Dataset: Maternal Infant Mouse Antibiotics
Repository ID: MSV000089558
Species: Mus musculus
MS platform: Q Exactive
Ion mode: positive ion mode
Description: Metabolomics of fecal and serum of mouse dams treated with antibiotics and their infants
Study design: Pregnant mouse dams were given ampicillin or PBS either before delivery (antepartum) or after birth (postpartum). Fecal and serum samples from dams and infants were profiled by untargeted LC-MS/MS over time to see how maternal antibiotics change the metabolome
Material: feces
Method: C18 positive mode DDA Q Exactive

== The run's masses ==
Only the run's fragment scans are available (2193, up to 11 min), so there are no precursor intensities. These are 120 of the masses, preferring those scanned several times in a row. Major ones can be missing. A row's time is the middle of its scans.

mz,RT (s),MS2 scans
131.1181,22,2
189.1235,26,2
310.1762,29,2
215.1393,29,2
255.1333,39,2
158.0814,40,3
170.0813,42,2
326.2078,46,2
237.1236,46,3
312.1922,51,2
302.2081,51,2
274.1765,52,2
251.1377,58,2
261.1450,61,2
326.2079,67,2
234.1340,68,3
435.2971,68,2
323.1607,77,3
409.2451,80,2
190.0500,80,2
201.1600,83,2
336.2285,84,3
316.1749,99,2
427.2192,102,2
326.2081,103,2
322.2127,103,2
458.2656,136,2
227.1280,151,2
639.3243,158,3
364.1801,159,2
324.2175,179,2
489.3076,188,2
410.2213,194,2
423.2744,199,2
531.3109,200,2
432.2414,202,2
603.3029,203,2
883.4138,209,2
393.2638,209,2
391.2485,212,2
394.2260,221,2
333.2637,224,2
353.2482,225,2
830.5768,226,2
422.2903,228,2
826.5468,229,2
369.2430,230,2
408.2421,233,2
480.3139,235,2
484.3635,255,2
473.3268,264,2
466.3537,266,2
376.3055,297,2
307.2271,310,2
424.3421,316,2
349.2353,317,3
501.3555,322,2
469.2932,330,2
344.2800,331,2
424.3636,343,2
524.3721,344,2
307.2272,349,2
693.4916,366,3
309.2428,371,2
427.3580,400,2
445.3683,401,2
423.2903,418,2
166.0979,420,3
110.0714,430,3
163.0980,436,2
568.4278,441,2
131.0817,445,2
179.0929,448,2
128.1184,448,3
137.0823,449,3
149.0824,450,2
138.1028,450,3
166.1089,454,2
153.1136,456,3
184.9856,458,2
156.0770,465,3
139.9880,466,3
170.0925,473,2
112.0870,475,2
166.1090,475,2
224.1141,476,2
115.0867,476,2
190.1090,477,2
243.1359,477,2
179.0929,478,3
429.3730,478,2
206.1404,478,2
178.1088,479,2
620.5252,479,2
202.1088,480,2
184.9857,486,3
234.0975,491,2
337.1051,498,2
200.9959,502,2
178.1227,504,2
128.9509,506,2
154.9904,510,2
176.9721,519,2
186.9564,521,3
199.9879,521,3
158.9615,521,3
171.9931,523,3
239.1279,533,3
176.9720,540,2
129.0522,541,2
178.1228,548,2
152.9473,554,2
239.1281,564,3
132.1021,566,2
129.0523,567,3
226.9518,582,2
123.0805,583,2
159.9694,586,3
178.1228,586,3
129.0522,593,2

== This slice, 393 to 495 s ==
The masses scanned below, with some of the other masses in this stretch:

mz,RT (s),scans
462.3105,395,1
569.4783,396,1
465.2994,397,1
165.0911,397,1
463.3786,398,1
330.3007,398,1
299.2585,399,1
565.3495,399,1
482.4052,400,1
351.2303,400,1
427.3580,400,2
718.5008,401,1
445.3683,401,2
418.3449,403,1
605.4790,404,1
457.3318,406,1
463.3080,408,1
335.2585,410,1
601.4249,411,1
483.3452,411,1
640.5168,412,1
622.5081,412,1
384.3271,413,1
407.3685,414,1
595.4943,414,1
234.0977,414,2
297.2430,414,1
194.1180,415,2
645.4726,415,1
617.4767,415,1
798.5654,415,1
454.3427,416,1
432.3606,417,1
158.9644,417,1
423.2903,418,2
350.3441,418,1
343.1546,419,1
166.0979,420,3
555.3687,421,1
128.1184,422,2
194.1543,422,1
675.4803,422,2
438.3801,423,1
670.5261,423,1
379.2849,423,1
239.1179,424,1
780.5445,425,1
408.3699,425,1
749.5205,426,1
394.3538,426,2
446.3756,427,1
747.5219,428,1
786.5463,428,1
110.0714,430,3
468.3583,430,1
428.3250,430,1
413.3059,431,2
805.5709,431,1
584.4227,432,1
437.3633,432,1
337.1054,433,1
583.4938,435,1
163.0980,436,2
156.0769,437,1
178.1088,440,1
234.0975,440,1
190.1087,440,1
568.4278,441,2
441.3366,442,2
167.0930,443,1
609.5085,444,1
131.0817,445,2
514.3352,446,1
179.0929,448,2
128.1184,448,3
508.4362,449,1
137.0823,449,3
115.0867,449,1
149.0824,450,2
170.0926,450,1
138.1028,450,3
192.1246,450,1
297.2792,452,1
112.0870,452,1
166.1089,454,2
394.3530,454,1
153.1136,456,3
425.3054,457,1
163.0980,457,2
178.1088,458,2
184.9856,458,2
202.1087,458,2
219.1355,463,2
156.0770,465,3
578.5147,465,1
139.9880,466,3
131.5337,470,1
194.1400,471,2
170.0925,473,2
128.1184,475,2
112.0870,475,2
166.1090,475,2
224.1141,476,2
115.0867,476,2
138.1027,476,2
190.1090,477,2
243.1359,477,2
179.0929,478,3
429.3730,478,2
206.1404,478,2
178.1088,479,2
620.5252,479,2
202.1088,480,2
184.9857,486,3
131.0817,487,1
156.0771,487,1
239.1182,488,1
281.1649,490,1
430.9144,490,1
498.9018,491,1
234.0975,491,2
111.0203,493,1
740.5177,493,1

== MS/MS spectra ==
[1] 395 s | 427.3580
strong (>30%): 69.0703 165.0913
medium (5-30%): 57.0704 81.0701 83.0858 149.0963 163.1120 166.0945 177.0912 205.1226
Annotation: C29H47O2+; most likely C29H46O2 as [M+H]+. No structure assigned. Likely class: Prenol lipids.
Candidates for C29H46O2 [M+H]+, with the chance of each: 0.49 CC(C)=CCCC(C)=CCCC(C)CCCC1(C)CCc2c(C)c(O)c(C)c(C)c2O1; 0.51 none of these
Peaks: 205.1226: C13H17O2+; 177.0912: C11H13O2+; 165.0913: C10H13O2+; 163.1120: C11H15O+; 149.0963: C10H13O+; 83.0858: C6H11+; 81.0701: C6H9+; 69.0703: C5H9+; 57.0704: C4H9+

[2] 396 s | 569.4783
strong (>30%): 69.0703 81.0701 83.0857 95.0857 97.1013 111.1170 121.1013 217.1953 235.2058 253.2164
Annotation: Tentative composition C34H65O6+.
Peaks: 253.2164: C16H29O2+; 235.2058: C16H27O+; 217.1953: C16H25+; 111.1170: C8H15+; 97.1013: C7H13+; 95.0857: C7H11+; 83.0857: C6H11+; 81.0701: C6H9+; 69.0703: C5H9+

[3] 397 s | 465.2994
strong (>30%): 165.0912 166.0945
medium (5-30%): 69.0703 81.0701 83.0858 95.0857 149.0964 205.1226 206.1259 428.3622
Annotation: Tentative composition C28H42NaO4+. Another ion of the same compound would help confirm this.
Peaks: 205.1226: C13H17O2+; 165.0912: C10H13O2+; 149.0964: C10H13O+; 95.0857: C7H11+; 83.0858: C6H11+; 81.0701: C6H9+; 69.0703: C5H9+

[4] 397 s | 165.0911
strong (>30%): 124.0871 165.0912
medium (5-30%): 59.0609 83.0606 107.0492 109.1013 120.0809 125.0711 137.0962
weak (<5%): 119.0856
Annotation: C10H13O2+; most likely C10H12O2 as [M+H]+. No structure assigned.

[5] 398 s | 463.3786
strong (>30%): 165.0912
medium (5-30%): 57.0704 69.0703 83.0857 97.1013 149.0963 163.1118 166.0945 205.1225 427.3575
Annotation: [M+H]+ of C29H50O4; a weak lead is Cc1c(C)c2c(c(C)c1O)CCC(C)(CCCC(C)CCCC(C)(O)CCCC(C)(C)O)O2 or something close to it. Likely class: Prenol lipids.
Candidates for C29H50O4 [M+H]+, with the chance of each: 0.15 Cc1c(C)c2c(c(C)c1O)CCC(C)(CCCC(C)CCCC(C)(O)CCCC(C)(C)O)O2; 0.05 Cc1c(C)c2c(c(C)c1O)CCC(C)(CCCC(C)CC(O)CC(C)CCCC(C)(C)O)O2; 0.80 none of these
Peaks: 427.3575: C29H47O2+ (loss of 2 H2O); 205.1225: C13H17O2+; 165.0912: C10H13O2+; 163.1118: C11H15O+; 149.0963: C10H13O+; 97.1013: C7H13+; 83.0857: C6H11+; 69.0703: C5H9+; 57.0704: C4H9+

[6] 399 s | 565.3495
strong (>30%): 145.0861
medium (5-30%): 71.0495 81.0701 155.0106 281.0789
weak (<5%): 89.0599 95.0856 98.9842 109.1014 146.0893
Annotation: Tentative composition C28H54O9P+.
Peaks: 281.0789: C10H18O7P+; 155.0106: C3H8O5P+; 145.0861: C7H13O3+; 109.1014: C8H13+; 95.0856: C7H11+; 81.0701: C6H9+; 71.0495: C4H7O+

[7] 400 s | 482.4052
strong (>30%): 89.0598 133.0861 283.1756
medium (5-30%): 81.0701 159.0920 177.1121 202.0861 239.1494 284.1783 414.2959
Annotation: C25H56NO7+; most likely C25H52O7 as [M+NH4]+. No structure assigned.
Candidates for C25H52O7 [M+NH4]+, with the chance of each: 0.13 CCCCCCCCCCCCCOCCOCCOCCOCCOCCOCCO; 0.07 CCCCCCCCCCCC(C)OCCOCCOCCOCCOCCOCCO (in silico); 0.80 none of these
Peaks: 283.1756: C12H27O7+; 239.1494: C10H23O6+; 81.0701: C6H9+

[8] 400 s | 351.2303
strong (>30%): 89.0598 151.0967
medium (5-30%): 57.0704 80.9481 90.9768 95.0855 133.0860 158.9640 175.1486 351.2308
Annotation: Low-mass fragments fit 151.0967 C6H15O4+, 133.0860 C6H13O3+, 95.0855 C7H11+, 89.0598 C4H9O2+, 57.0704 C4H9+. Possible markers: 133.0860 (polyethylene glycol unit), 89.0598 (polyethylene glycol unit).

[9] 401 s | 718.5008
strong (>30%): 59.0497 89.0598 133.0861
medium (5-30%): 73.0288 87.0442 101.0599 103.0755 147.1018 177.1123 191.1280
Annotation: Tentative composition C36H74NNaO9P+. Another ion of the same compound would help confirm this.
Peaks: 191.1280: C9H19O4+; 147.1018: C7H15O3+; 103.0755: C5H11O2+; 101.0599: C5H9O2+; 87.0442: C4H7O2+; 73.0288: C3H5O2+; 59.0497: C3H7O+

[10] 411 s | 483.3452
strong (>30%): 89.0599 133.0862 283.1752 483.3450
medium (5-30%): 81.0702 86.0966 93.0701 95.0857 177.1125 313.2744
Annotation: Low-mass fragments fit 133.0862 C6H13O3+, 95.0857 C7H11+, 93.0701 C7H9+, 89.0599 C4H9O2+, 86.0966 C5H12N+, 81.0702 C6H9+. Possible markers: 133.0862 (polyethylene glycol unit), 89.0599 (polyethylene glycol unit), 86.0966 (leucine or isoleucine immonium).

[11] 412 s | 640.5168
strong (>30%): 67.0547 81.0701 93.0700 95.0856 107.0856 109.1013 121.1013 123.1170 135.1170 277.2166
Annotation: Formula candidates: C37H70NO7+, score 0.44. Low-mass fragments fit 135.1170 C10H15+, 123.1170 C9H15+, 109.1013 C8H13+, 107.0856 C8H11+, 95.0856 C7H11+, 93.0700 C7H9+, 81.0701 C6H9+, 67.0547 C5H7+.

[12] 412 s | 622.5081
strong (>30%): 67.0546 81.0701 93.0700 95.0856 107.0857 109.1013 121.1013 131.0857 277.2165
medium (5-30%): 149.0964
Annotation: Formula candidates: C34H72NO6S+, score 0.37. Low-mass fragments fit 149.0964 C10H13O+, 131.0857 C10H11+, 109.1013 C8H13+, 107.0857 C8H11+, 95.0856 C7H11+, 93.0700 C7H9+, 81.0701 C6H9+, 67.0546 C5H7+.

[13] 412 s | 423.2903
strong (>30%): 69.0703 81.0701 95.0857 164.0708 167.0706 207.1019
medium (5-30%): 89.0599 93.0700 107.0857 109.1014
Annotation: Tentative composition C28H39O3+.
Peaks: 207.1019: C12H15O3+; 167.0706: C9H11O3+; 109.1014: C8H13+; 107.0857: C8H11+; 95.0857: C7H11+; 93.0700: C7H9+; 81.0701: C6H9+; 69.0703: C5H9+

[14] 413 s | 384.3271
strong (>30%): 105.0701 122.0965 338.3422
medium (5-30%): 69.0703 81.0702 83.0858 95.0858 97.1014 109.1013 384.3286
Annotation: Tentatively the lipid FA 18:2 amide of phenethylamine (C26H41NO, [M+H]+).
Peaks: 384.3286: C26H42NO+ precursor; 122.0965: C8H12N+; 109.1013: C8H13+; 105.0701: C8H9+; 97.1014: C7H13+; 95.0858: C7H11+; 83.0858: C6H11+; 81.0702: C6H9+; 69.0703: C5H9+

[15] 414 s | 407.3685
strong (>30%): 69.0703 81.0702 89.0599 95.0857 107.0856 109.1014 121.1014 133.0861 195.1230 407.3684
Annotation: Ion formula C30H47+; adduct and structure open. A better scan would help confirm this.
Peaks: 407.3684: C30H47+ precursor; 109.1014: C8H13+; 107.0856: C8H11+; 95.0857: C7H11+; 81.0702: C6H9+; 69.0703: C5H9+

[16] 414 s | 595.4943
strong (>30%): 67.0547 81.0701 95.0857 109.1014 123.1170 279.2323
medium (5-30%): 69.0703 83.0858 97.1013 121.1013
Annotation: Tentative composition C36H67O6+.
Peaks: 279.2323: C18H31O2+; 123.1170: C9H15+; 109.1014: C8H13+; 97.1013: C7H13+; 95.0857: C7H11+; 83.0858: C6H11+; 81.0701: C6H9+; 69.0703: C5H9+; 67.0547: C5H7+

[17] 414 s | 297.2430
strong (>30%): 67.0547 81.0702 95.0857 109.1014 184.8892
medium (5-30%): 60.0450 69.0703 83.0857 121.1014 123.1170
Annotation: Tentatively the lipid FA 18:1;O2 (C18H34O4, [M+H-H2O]+).
Peaks: 123.1170: C9H15+; 109.1014: C8H13+; 95.0857: C7H11+; 83.0857: C6H11+; 81.0702: C6H9+; 69.0703: C5H9+; 67.0547: C5H7+

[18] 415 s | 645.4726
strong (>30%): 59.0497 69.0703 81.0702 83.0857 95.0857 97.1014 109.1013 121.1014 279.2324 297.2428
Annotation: Formula candidates: C39H65O7+, score 0.85. If right, neutral C39H64O7, [M+H]+. Under C39H65O7+: fragment formulas: 297.2428 C18H33O3+, 279.2324 C18H31O2+, 109.1013 C8H13+, 97.1014 C7H13+, 95.0857 C7H11+, 83.0857 C6H11+, 81.0702 C6H9+, 69.0703 C5H9+, 59.0497 C3H7O+.

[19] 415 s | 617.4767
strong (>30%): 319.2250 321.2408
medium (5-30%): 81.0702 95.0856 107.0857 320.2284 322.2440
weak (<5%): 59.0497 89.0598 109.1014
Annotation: C36H66NaO6+; most likely C36H66O6 as [M+Na]+. No structure assigned.
Peaks: 321.2408: C18H34NaO3+; 319.2250: C18H32NaO3+; 109.1014: C8H13+; 107.0857: C8H11+; 95.0856: C7H11+; 81.0702: C6H9+; 59.0497: C3H7O+

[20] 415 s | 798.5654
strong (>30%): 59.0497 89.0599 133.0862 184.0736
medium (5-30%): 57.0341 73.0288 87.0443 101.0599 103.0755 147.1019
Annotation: Probably PC 36:4;O, C44H80NO9P, as [M+H]+. A better scan would help confirm this.
Peaks: 184.0736: C5H15NO4P+; 147.1019: C7H15O3+; 103.0755: C5H11O2+; 101.0599: C5H9O2+; 87.0443: C4H7O2+; 73.0288: C3H5O2+; 59.0497: C3H7O+; 57.0341: C3H5O+

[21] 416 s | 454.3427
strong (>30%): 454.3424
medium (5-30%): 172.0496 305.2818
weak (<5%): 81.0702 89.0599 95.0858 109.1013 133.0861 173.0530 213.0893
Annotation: Low-mass fragments fit 133.0861 C6H13O3+, 109.1013 C8H13+, 95.0858 C7H11+, 89.0599 C4H9O2+, 81.0702 C6H9+. Possible markers: 89.0599 (polyethylene glycol unit).

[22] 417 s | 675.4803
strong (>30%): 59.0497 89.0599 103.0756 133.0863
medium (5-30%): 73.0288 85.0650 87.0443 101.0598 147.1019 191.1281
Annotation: Formula candidates: C35H67N2O10+, score 0.11. Low-mass fragments fit 147.1019 C7H15O3+, 133.0863 C6H13O3+, 103.0756 C5H11O2+, 101.0598 C5H9O2+, 89.0599 C4H9O2+, 87.0443 C4H7O2+, 85.0650 C5H9O+, 73.0288 C3H5O2+, 59.0497 C3H7O+. Possible markers: 133.0863 (polyethylene glycol unit), 89.0599 (polyethylene glycol unit).

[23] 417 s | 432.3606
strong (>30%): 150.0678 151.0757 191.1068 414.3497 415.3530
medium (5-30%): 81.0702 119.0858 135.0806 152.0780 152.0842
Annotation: Formula candidates: C24H51NO3P+, score 0.17. Precursor loses H2O to 414.3497. Low-mass fragments fit 151.0757 C9H11O2+, 135.0806 C9H11O+, 119.0858 C9H11+, 81.0702 C6H9+.

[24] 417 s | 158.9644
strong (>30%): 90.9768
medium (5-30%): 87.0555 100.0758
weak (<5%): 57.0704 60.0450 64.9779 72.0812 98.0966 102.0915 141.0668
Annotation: Reads as salt cluster ion. A better scan would help confirm this.

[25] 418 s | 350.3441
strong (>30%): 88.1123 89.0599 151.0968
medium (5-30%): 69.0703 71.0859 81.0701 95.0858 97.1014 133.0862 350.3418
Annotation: Tentative composition C23H44NO+. Some main peaks are unassigned, so the spectrum may be mixed.

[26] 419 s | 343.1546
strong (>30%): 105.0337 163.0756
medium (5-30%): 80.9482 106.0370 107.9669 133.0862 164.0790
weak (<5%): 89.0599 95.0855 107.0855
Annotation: Tentatively Di(propylene glycol) dibenzoate, CC(COCC(C)OC(=O)c1ccccc1)OC(=O)c1ccccc1 (C20H22O5, [M+H]+). Likely class: Benzene and substituted derivatives.
Candidates for C20H22O5 [M+H]+, with the chance of each: 0.59 Di(propylene glycol) dibenzoate, CC(COCC(C)OC(=O)c1ccccc1)OC(=O)c1ccccc1; 0.11 2-(2-benzoyloxypropoxy)propyl benzoate, CC(COC(=O)c1ccccc1)OCC(C)OC(=O)c1ccccc1; 0.10 3-(3-benzoyloxypropoxy)propyl benzoate, O=C(OCCCOCCCOC(=O)c1ccccc1)c1ccccc1; 0.09 2-(1-benzoyloxypropan-2-yloxy)propyl benzoate, CC(COC(=O)c1ccccc1)OC(C)COC(=O)c1ccccc1; 0.11 none of these
Peaks: 163.0756: C10H11O2+; 107.0855: C8H11+; 105.0337: C7H5O+; 95.0855: C7H11+

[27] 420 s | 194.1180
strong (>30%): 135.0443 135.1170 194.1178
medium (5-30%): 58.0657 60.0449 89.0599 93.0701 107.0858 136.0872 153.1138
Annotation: Tentative composition C11H16NO2+. A better scan would help confirm this.
Candidates, with the chance of each: 0.24 (3-carboxyphenyl)methyl-trimethylazanium, C[N+](C)(C)Cc1cccc(C(=O)O)c1 as [M]+; 0.13 (4-carboxyphenyl)methyl-trimethylazanium, C[N+](C)(C)Cc1ccc(C(=O)O)cc1 as [M]+; 0.05 1,3-Benzodioxolylbutanamine, CCC(N)Cc1ccc2c(c1)OCO2 as [M+H]+; 0.58 none of these
Peaks: 194.1178: C11H16NO2+ precursor; 135.1170: C10H15+ (loss of CHNO2); 135.0443: C8H7O2+ (loss of C3H9N); 107.0858: C8H11+ (loss of C3H5NO2); 93.0701: C7H9+; 60.0449: C2H6NO+; 58.0657: C3H8N+

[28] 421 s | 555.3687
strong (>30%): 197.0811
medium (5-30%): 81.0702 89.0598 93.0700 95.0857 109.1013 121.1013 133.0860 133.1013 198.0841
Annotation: Ion formula C34H51O6+; adduct and structure open. A better scan would help confirm this.
Peaks: 197.0811: C10H13O4+; 133.1013: C10H13+; 109.1013: C8H13+; 95.0857: C7H11+; 93.0700: C7H9+; 81.0702: C6H9+

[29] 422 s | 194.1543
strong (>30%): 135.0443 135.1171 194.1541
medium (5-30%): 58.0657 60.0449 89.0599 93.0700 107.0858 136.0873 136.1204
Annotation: C12H20NO+; most likely C12H19NO as [M+H]+. No structure assigned. A better scan would help confirm this.
Peaks: 194.1541: C12H20NO+ precursor; 135.1171: C10H15+ (loss of C2H5NO); 107.0858: C8H11+ (loss of C4H9NO); 93.0700: C7H9+; 60.0449: C2H6NO+; 58.0657: C3H8N+

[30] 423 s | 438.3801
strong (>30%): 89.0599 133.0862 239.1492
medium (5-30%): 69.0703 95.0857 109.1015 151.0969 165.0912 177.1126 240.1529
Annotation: C23H52NO6+; most likely C23H48O6 as [M+NH4]+. No structure assigned. Likely class: Organooxygen compounds.
Candidates for C23H48O6 [M+NH4]+, with the chance of each: 0.13 2-[2-[2-[2-(2-tridecoxyethoxy)ethoxy]ethoxy]ethoxy]ethanol, CCCCCCCCCCCCCOCCOCCOCCOCCOCCO; 0.08 CCCCCCCCCCCC(C)OCCOCCOCCOCCOCCO (in silico); 0.03 CCCCCCCC(CCCCC)OCCOCCOCCOCCOCCO; 0.76 none of these
Peaks: 239.1492: C10H23O6+; 165.0912: C10H13O2+; 151.0969: C6H15O4+; 109.1015: C8H13+; 95.0857: C7H11+; 69.0703: C5H9+

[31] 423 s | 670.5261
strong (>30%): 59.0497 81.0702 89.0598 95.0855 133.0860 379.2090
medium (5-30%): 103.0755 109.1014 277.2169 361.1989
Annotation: Low-mass fragments fit 133.0860 C6H13O3+, 109.1014 C8H13+, 103.0755 C5H11O2+, 95.0855 C7H11+, 89.0598 C4H9O2+, 81.0702 C6H9+, 59.0497 C3H7O+. Possible markers: 133.0860 (polyethylene glycol unit), 89.0598 (polyethylene glycol unit).

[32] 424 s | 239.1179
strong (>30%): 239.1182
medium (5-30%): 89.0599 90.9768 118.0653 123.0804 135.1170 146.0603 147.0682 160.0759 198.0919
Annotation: C15H15N2O+; most likely C15H14N2O as [M+H]+. No structure assigned. A better scan would help confirm this.
Peaks: 239.1182: C15H15N2O+ precursor; 198.0919: C13H12NO+ (loss of C2H3N); 160.0759: C10H10NO+ (loss of C5H5N); 147.0682: C9H9NO+•; 146.0603: C9H8NO+ (loss of C6H7N); 123.0804: C8H11O+; 118.0653: C8H8N+

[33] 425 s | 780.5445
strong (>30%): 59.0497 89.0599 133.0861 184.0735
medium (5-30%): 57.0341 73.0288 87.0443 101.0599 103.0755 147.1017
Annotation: Low-mass fragments fit 147.1017 C7H15O3+, 133.0861 C6H13O3+, 103.0755 C5H11O2+, 101.0599 C5H9O2+, 89.0599 C4H9O2+, 87.0443 C4H7O2+, 73.0288 C3H5O2+, 59.0497 C3H7O+. Possible markers: 133.0861 (polyethylene glycol unit), 89.0599 (polyethylene glycol unit).

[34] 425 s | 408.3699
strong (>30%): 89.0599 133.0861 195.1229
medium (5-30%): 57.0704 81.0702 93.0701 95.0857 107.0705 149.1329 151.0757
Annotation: C22H50NO5+; most likely C22H46O5 as [M+NH4]+. No structure assigned.
Candidates for C22H46O5 [M+NH4]+, with the chance of each: 0.14 2-[2-[2-(2-tetradecoxyethoxy)ethoxy]ethoxy]ethanol, CCCCCCCCCCCCCCOCCOCCOCCOCCO; 0.03 CCCCCCCCCCCCC(C)OCCOCCOCCOCCO (in silico); 0.83 none of these
Peaks: 195.1229: C8H19O5+; 149.1329: C11H17+; 107.0705: C4H11O3+; 95.0857: C7H11+; 93.0701: C7H9+; 81.0702: C6H9+; 57.0704: C4H9+

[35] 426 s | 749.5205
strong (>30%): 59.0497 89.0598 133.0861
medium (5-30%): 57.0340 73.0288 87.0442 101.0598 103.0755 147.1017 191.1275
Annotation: Formula candidates: C43H73O10+, score 0.81. If right, neutral C43H72O10, [M+H]+. Under C43H73O10+: assigned ions: 191.1275 C9H19O4+, 147.1017 C7H15O3+, 103.0755 C5H11O2+, 101.0598 C5H9O2+, 87.0442 C4H7O2+, 73.0288 C3H5O2+, 59.0497 C3H7O+, 57.0340 C3H5O+.

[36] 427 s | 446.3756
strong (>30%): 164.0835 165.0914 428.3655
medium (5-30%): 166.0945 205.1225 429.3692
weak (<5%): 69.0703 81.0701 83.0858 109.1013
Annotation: Formula candidates: C25H53NO3P+, score 0.14. Precursor loses H2O to 428.3655. Low-mass fragments fit 165.0914 C10H13O2+.

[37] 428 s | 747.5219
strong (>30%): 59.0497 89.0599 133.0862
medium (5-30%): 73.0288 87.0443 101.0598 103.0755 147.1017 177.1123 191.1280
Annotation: Low-mass fragments fit 147.1017 C7H15O3+, 133.0862 C6H13O3+, 103.0755 C5H11O2+, 101.0598 C5H9O2+, 89.0599 C4H9O2+, 87.0443 C4H7O2+, 73.0288 C3H5O2+, 59.0497 C3H7O+. Possible markers: 133.0862 (polyethylene glycol unit), 89.0599 (polyethylene glycol unit).

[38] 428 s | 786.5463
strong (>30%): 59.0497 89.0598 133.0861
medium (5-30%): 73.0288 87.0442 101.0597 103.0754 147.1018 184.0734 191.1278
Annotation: Low-mass fragments fit 147.1018 C7H15O3+, 133.0861 C6H13O3+, 103.0754 C5H11O2+, 101.0597 C5H9O2+, 89.0598 C4H9O2+, 87.0442 C4H7O2+, 73.0288 C3H5O2+, 59.0497 C3H7O+. Possible markers: 133.0861 (polyethylene glycol unit), 89.0598 (polyethylene glycol unit).

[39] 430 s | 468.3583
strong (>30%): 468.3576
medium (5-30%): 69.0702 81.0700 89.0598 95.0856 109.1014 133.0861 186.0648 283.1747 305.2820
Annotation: Low-mass fragments fit 133.0861 C6H13O3+, 109.1014 C8H13+, 95.0856 C7H11+, 89.0598 C4H9O2+, 81.0700 C6H9+, 69.0702 C5H9+. Possible markers: 133.0861 (polyethylene glycol unit), 89.0598 (polyethylene glycol unit).

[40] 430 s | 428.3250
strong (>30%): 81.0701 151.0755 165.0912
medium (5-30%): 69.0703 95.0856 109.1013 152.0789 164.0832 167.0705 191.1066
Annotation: Ion formula C28H43O3+; adduct and structure open. Likely class: Prenol lipids. What was isolated is the M+1 isotope of that ion.

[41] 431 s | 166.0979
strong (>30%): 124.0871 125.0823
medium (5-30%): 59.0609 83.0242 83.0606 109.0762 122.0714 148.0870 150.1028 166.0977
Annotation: C8H12N3O+; most likely C8H11N3O as [M+H]+. No structure assigned.
Candidates for C8H11N3O [M+H]+, with the chance of each: 0.09 N-(2,5-dimethylpyrimidin-4-yl)acetamide, CC(=O)Nc1nc(C)ncc1C (in silico); 0.04 CC(=O)Nc1cnc(C)nc1C (in silico); 0.04 CC(=O)Nc1nc(C)cnc1C (in silico); 0.83 none of these
Peaks: 166.0977: C8H12N3O+ precursor; 148.0870: C8H10N3+ (loss of H2O); 124.0871: C6H10N3+ (loss of C2H2O); 122.0714: C6H8N3+ (loss of C2H4O); 109.0762: C6H9N2+ (loss of C2H3NO); 83.0606: C4H7N2+ (loss of C4H5NO); 83.0242: C3H3N2O+ (loss of C5H9N); 59.0609: C2H7N2+

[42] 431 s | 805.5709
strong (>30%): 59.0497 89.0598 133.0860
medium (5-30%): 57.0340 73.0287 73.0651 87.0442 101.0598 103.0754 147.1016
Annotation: Low-mass fragments fit 147.1016 C7H15O3+, 133.0860 C6H13O3+, 103.0754 C5H11O2+, 101.0598 C5H9O2+, 89.0598 C4H9O2+, 87.0442 C4H7O2+, 73.0651 C4H9O+, 73.0287 C3H5O2+, 59.0497 C3H7O+, 57.0340 C3H5O+. Possible markers: 133.0860 (polyethylene glycol unit), 89.0598 (polyethylene glycol unit).

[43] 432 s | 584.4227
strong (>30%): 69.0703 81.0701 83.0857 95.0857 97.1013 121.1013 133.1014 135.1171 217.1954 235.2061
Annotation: Low-mass fragments fit 135.1171 C10H15+, 133.1014 C10H13+, 97.1013 C7H13+, 95.0857 C7H11+, 83.0857 C6H11+, 81.0701 C6H9+, 69.0703 C5H9+.

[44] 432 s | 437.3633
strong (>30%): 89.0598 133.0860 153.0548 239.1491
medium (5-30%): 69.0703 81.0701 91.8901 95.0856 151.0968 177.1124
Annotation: Tentative composition C27H49O4+. This spectrum alone may not be enough to confirm it.
Peaks: 153.0548: C8H9O3+; 151.0968: C6H15O4+; 95.0856: C7H11+; 81.0701: C6H9+; 69.0703: C5H9+

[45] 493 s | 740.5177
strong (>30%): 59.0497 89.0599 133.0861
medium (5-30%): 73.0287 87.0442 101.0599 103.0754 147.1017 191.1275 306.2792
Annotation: Tentative composition C37H74NO13+. This spectrum alone may not be enough to confirm it.
Peaks: 306.2792: C20H36NO+; 191.1275: C9H19O4+; 147.1017: C7H15O3+; 133.0861: C6H13O3+; 103.0754: C5H11O2+; 101.0599: C5H9O2+; 89.0599: C4H9O2+; 87.0442: C4H7O2+; 73.0287: C3H5O2+; 59.0497: C3H7O+

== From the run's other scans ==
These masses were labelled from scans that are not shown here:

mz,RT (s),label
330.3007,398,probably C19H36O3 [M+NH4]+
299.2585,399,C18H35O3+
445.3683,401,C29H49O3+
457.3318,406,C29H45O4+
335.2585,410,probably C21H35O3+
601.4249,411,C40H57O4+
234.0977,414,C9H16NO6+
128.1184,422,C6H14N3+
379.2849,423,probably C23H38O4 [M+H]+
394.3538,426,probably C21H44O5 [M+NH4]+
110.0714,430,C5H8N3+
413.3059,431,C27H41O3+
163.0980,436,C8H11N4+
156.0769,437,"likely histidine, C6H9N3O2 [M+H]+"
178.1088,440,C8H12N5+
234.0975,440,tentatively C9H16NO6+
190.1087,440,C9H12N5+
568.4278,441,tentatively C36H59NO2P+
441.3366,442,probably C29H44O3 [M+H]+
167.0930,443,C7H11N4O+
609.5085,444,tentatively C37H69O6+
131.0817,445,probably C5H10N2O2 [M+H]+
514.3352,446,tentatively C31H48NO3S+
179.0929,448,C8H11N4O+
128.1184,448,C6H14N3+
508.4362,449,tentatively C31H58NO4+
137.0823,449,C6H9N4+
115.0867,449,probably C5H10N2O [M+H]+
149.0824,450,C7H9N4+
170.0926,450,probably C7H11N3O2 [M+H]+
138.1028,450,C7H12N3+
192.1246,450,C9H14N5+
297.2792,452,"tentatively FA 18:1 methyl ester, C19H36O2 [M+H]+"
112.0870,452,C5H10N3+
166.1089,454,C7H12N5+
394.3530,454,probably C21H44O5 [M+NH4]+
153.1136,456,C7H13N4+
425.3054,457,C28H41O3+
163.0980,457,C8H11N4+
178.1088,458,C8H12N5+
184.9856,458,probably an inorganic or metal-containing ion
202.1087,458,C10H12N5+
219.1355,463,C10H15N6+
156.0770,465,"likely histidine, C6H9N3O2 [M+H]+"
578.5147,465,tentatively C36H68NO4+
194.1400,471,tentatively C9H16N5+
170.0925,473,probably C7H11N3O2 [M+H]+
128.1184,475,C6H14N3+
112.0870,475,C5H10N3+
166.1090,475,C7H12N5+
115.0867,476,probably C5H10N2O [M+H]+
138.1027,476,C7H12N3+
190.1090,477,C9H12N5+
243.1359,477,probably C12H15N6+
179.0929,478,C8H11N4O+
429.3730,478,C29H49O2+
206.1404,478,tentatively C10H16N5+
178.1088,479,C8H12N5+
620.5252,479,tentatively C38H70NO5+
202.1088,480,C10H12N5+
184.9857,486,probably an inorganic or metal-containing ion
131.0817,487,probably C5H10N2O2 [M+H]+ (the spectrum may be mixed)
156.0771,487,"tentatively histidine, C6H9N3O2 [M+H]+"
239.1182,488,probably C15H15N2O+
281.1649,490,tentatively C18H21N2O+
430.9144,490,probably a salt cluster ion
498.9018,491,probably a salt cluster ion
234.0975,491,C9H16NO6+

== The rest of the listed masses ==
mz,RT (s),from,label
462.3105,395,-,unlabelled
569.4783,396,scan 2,tentatively C34H65O6+
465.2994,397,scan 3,tentatively C28H42NaO4+
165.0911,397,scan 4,probably C10H12O2 [M+H]+
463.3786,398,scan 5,"tentatively Cc1c(C)c2c(c(C)c1O)CCC(C)(CCCC(C)CCCC(C)(O)CCCC(C)(C)O)O2 or an isomer, C29H50O4 [M+H]+"
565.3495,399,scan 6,tentatively C28H54O9P+
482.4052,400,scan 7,"probably C25H52O7 [M+NH4]+, in a PEG-type series, so probably a contaminant"
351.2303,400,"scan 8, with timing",probably [M+K]+ of the molecule that gives 330.3007 (C19H36O3)
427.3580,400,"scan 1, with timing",probably [M+H-2H2O]+ of the molecule that gives 463.3786 (C29H50O4)
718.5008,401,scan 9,tentatively C36H74NNaO9P+
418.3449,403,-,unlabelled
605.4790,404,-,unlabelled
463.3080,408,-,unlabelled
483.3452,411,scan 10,unlabelled
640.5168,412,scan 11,unlabelled
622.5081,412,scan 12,unlabelled
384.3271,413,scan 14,"tentatively FA 18:2 amide of phenethylamine, C26H41NO [M+H]+"
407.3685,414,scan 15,probably C30H47+
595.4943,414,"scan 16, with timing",probably [M+H]+ of the molecule that gives 617.4767 (C36H66O6)
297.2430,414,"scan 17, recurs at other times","tentatively FA 18:1;O2, C18H34O4 [M+H-H2O]+ (perhaps background, or a peak's tail)"
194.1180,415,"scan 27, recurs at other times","tentatively C11H16NO2+ (perhaps background, or a peak's tail)"
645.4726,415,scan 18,unlabelled
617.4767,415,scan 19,probably C36H66O6 [M+Na]+
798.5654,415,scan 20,"likely PC 36:4;O, C44H80NO9P [M+H]+"
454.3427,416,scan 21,unlabelled
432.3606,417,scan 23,unlabelled
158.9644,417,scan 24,probably a salt cluster ion
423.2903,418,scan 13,tentatively C28H39O3+
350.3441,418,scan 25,tentatively C23H44NO+ (the spectrum may be mixed)
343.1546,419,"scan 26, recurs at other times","tentatively Di(propylene glycol) dibenzoate, C20H22O5 [M+H]+, usually a lab contaminant (perhaps background, or a peak's tail)"
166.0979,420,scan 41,probably C8H11N3O [M+H]+
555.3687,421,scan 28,probably C34H51O6+
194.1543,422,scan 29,probably C12H19NO [M+H]+
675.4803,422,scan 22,unlabelled
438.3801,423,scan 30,probably C23H48O6 [M+NH4]+
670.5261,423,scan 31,unlabelled
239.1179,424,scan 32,probably C15H14N2O [M+H]+
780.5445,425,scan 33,unlabelled
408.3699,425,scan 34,probably C22H46O5 [M+NH4]+
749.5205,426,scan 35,unlabelled
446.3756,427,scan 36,unlabelled
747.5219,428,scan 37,unlabelled
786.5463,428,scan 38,unlabelled
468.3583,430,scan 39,unlabelled
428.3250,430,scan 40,perhaps an isotope peak of C28H43O3+
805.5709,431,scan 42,unlabelled
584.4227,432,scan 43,unlabelled
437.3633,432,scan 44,tentatively C27H49O4+
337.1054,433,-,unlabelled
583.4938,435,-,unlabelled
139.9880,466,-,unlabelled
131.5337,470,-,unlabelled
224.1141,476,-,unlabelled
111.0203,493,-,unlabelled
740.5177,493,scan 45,tentatively C37H74NO13+

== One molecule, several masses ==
- At 398 s, 2 masses probably come from one molecule, tentatively Cc1c(C)c2c(c(C)c1O)CCC(C)(CCCC(C)CCCC(C)(O)CCCC(C)(C)O)O2 or an isomer (C29H50O4): 463.3786 [M+H]+ and 427.3580 [M+H-2H2O]+.
- At 398 s, 2 masses probably come from one molecule, C19H36O3: 330.3007 [M+NH4]+ and 351.2303 [M+K]+.
- At 415 s, 2 masses probably come from one molecule, C36H66O6: 617.4767 [M+Na]+ and 595.4943 [M+H]+.